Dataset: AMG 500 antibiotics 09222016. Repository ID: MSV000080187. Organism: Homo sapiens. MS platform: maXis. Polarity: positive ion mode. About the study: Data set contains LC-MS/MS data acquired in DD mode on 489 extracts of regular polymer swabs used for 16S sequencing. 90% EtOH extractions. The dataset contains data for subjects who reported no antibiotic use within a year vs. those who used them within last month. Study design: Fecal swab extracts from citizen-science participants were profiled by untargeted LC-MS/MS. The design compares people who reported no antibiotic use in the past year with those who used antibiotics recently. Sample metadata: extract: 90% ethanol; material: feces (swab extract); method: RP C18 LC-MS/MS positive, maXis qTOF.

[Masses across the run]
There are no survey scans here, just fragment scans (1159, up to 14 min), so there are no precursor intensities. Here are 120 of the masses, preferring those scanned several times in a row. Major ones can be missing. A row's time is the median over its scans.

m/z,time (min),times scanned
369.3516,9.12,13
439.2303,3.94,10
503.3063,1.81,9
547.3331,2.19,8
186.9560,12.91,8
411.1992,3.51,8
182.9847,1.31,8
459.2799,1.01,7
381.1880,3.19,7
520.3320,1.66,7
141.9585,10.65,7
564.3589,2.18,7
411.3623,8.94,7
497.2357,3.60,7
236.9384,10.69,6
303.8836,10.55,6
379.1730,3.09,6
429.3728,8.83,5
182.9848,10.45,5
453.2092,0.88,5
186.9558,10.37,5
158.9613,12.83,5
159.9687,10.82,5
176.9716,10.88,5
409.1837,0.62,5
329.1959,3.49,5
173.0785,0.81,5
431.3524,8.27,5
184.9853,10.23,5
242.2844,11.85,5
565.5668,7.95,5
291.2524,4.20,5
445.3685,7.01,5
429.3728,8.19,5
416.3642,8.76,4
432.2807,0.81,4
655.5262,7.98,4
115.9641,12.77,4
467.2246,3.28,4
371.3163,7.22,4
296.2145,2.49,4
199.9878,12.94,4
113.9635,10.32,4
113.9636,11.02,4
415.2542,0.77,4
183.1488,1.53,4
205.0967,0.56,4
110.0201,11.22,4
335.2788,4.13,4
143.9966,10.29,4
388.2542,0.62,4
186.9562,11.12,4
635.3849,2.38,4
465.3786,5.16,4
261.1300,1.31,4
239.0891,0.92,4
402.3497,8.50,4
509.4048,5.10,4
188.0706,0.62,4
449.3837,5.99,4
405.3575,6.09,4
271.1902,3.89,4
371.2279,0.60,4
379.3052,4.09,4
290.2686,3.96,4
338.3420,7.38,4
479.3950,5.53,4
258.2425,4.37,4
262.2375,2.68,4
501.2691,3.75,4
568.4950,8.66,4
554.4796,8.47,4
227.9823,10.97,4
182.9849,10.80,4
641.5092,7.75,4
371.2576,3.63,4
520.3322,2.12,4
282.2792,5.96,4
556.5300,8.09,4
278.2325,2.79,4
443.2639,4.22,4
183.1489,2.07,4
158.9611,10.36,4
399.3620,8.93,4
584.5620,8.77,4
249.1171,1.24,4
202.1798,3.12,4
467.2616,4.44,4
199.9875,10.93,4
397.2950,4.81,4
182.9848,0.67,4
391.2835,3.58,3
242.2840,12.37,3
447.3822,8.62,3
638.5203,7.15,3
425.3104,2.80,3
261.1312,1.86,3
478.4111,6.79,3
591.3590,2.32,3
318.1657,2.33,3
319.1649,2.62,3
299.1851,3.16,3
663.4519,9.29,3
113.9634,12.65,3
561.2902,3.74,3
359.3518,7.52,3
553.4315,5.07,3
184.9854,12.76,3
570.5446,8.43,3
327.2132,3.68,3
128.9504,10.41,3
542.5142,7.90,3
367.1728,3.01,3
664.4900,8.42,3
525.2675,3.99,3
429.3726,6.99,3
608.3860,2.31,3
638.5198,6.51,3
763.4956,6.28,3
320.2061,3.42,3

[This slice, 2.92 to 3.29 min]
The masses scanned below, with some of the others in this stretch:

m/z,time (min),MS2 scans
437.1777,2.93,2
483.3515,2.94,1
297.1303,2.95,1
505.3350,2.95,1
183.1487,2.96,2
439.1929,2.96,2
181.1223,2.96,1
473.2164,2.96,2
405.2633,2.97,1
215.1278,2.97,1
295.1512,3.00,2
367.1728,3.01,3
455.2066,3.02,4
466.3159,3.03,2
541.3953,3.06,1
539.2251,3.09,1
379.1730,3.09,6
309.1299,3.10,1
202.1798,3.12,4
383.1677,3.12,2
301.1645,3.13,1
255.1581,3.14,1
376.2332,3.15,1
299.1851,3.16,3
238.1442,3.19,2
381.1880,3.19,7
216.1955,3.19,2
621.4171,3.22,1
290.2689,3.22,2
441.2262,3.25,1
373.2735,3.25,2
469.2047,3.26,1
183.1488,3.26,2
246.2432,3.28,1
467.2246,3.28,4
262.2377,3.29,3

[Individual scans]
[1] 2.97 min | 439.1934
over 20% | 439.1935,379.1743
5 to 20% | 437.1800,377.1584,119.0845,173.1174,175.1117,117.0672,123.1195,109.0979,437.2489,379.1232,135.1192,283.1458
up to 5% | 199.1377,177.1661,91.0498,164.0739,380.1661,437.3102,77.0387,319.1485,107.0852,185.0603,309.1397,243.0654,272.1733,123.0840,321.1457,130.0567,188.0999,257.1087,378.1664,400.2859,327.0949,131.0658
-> Best ion formula, uncertain: C20H32NaO9+.

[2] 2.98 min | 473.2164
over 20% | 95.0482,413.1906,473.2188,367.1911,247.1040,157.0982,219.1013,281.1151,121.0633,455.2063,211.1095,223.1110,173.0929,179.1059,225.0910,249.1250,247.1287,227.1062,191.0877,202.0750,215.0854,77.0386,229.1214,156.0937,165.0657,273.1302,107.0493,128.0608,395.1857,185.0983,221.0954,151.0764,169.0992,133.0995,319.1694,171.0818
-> The ion is C26H33O8+. This scan alone may not settle the call.

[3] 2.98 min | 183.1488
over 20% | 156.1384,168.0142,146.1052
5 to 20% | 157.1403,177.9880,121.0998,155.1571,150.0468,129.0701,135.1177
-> Best ion formula, uncertain: C10H19N2O+.

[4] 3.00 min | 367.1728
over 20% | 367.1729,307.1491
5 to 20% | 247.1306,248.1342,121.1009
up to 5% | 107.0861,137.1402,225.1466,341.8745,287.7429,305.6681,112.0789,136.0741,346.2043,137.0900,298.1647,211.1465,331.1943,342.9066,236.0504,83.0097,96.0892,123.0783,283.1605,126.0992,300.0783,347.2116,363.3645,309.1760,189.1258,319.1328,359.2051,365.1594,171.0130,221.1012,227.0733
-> Best ion formula, uncertain: C17H28NaO7+.

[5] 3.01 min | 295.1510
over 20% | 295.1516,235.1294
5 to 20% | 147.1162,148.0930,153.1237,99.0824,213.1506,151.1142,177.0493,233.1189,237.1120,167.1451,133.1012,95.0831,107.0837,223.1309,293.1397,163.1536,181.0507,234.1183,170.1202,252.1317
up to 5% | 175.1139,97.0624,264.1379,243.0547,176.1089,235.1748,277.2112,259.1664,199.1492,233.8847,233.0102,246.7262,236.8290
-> Best ion formula, uncertain: C14H24NaO5+.

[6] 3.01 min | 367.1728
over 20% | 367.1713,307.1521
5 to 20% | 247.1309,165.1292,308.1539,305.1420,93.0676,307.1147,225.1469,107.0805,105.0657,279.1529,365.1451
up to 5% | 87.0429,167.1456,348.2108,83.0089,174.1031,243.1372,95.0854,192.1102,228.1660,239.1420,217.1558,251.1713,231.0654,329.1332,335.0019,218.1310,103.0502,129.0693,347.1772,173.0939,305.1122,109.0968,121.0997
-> Best ion formula, uncertain: C17H28NaO7+.

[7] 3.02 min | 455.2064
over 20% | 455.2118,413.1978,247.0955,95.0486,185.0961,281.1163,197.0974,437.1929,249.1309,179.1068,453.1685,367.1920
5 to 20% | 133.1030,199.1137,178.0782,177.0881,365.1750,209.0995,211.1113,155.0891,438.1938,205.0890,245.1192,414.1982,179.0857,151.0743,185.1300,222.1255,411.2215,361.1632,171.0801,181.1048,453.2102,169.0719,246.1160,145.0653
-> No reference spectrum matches. Formula candidates: C19H31N6O5S+, score 0.19. By mass alone: 169.0719 C6H9N4O2+, 95.0486 C6H7O+.

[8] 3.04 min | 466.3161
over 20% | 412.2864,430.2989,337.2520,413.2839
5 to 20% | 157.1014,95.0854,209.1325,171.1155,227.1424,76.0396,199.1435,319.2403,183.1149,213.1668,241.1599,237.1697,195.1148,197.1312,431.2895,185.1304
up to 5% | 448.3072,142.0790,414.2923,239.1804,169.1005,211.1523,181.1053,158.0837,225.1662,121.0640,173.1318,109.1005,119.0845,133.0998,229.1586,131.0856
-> Best ion formula, uncertain: C26H44NO6+. This scan alone may not settle the call.

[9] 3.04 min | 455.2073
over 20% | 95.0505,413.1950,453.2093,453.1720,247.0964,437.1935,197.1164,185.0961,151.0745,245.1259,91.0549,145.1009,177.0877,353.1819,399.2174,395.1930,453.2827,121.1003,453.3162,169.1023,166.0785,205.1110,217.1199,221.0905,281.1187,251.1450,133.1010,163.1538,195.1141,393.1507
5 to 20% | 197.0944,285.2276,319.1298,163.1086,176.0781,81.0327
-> Best ion formula, uncertain: C26H31O7+. This scan alone may not settle the call.

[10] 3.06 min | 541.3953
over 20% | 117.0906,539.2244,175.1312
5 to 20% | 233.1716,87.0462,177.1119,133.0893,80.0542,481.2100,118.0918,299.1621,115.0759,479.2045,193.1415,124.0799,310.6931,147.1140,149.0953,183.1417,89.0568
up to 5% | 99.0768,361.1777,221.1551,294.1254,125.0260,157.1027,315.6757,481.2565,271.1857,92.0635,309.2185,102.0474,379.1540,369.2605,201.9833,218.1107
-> Likely PPG (9), CC(O)COC(C)COC(C)COC(C)COC(C)COC(C)COC(C)COC(C)COC(C)CO (C27H56O10, [M+H]+).

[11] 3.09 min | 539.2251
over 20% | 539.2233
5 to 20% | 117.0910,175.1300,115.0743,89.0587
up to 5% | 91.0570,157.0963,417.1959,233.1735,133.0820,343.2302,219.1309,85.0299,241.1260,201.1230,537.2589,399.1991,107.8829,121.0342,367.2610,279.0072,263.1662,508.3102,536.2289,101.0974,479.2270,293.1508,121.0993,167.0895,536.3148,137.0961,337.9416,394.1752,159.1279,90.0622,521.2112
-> The ion is C28H36NaO9+. This ion alone may not settle the call.

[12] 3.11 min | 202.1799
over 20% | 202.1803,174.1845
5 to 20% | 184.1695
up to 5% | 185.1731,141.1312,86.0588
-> Ion C11H24NO2+, likely [M+H]+ of C11H23NO2; structure open.
Possible structures for C11H23NO2 [M+H]+ (probability): CCCCCCCCN(C=O)CCO (in silico) (18%); none of these (82%)

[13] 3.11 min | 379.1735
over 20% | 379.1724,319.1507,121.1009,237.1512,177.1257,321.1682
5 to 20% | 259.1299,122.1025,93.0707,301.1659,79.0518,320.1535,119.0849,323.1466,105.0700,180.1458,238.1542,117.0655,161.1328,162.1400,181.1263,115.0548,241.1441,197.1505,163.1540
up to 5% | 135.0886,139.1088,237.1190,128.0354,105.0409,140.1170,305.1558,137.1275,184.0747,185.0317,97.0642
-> Assigned product ions: 321.1682 C18H25O5+, 319.1507 C16H24NaO5+, 259.1299 C14H20NaO3+, 121.1009 C9H13+, 119.0849 C9H11+, 93.0707 C7H9+. The ion is C18H28NaO7+. Class: Carboxylic acids and derivatives.

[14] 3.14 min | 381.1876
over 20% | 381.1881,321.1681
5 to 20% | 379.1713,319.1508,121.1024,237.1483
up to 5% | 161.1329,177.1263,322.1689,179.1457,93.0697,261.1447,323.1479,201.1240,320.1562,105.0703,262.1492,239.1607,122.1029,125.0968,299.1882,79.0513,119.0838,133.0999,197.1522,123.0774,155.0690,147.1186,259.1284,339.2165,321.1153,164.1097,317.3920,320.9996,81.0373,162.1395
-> Ion C18H30NaO7+, likely [M+Na]+ of C18H30O7; structure open.
Possible structures for C18H30O7 [M+Na]+ (probability): 2-[6-(2,4-diacetyloxybutyl)-3-methyloxan-2-yl]ethyl acetate, CC(=O)OCCC(CC1CCC(C)C(CCOC(C)=O)O1)OC(C)=O (16%); none of these (84%)

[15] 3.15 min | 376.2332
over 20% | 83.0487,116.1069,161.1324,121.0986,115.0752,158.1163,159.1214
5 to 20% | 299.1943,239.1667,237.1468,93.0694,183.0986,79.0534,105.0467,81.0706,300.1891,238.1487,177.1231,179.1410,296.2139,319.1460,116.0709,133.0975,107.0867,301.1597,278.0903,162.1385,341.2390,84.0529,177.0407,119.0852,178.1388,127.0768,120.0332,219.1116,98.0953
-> Appears at about the same time as scan 14, and together they fit one molecule, C18H30O7, as [M+Na]+ there and [M+NH4]+ here. The ion is then C18H34NO7+.

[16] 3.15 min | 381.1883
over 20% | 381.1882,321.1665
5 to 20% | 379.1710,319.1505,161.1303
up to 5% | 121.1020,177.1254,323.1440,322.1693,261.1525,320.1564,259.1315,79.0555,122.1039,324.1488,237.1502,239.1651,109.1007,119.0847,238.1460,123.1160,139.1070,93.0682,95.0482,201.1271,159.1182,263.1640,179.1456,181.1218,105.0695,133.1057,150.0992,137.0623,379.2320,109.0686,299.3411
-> Ion C18H30NaO7+, likely [M+Na]+ of C18H30O7; structure open.
Possible structures for C18H30O7 [M+Na]+ (probability): 2-[6-(2,4-diacetyloxybutyl)-3-methyloxan-2-yl]ethyl acetate, CC(=O)OCCC(CC1CCC(C)C(CCOC(C)=O)O1)OC(C)=O (16%); none of these (84%)

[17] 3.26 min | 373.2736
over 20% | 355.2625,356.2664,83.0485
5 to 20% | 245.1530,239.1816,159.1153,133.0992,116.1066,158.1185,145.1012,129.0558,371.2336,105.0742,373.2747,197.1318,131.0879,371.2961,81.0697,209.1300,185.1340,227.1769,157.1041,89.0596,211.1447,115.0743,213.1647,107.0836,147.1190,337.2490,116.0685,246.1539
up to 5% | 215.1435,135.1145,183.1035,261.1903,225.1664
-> The ion is C24H37O3+. Class: Steroids and steroid derivatives.

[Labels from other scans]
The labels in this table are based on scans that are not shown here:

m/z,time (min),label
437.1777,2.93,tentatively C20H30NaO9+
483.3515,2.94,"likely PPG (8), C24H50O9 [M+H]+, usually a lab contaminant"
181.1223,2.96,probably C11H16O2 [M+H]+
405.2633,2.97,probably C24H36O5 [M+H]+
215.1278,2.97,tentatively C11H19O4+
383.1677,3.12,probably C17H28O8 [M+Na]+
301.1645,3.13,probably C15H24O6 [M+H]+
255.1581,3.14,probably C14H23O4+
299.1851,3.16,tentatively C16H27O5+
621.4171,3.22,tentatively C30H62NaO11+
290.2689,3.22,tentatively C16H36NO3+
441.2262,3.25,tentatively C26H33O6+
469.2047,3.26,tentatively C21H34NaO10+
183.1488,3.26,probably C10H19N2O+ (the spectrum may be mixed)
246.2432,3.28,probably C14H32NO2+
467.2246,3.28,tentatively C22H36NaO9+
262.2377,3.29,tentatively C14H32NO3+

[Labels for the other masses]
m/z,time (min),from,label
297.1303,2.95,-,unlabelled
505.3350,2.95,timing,"probably [M+Na]+ of the molecule that gives 483.3515 (likely PPG (8)), usually a lab contaminant"
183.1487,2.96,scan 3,tentatively C10H19N2O+
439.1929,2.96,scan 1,tentatively C20H32NaO9+
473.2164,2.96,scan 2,probably C26H33O8+
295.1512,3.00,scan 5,tentatively C14H24NaO5+
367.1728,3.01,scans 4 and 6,tentatively C17H28NaO7+
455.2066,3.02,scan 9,tentatively C26H31O7+
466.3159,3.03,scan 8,tentatively C26H44NO6+
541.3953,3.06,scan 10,"likely PPG (9), C27H56O10 [M+H]+, usually a lab contaminant"
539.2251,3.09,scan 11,probably C28H36NaO9+
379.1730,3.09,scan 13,C18H28NaO7+
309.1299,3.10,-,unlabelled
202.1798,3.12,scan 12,probably C11H23NO2 [M+H]+
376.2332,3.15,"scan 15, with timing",probably [M+NH4]+ of the molecule that gives 381.1880 (C18H30O7)
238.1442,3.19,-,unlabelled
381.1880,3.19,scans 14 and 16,probably C18H30O7 [M+Na]+
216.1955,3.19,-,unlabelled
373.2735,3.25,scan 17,C24H37O3+

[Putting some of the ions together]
- At 2.94 min, 2 masses probably come from one molecule, likely PPG (8) (C24H50O9), usually a lab contaminant: 483.3515 [M+H]+ and 505.3350 [M+Na]+.
- At 3.19 min, 2 masses probably come from one molecule, C18H30O7: 381.1880 [M+Na]+ and 376.2332 [M+NH4]+.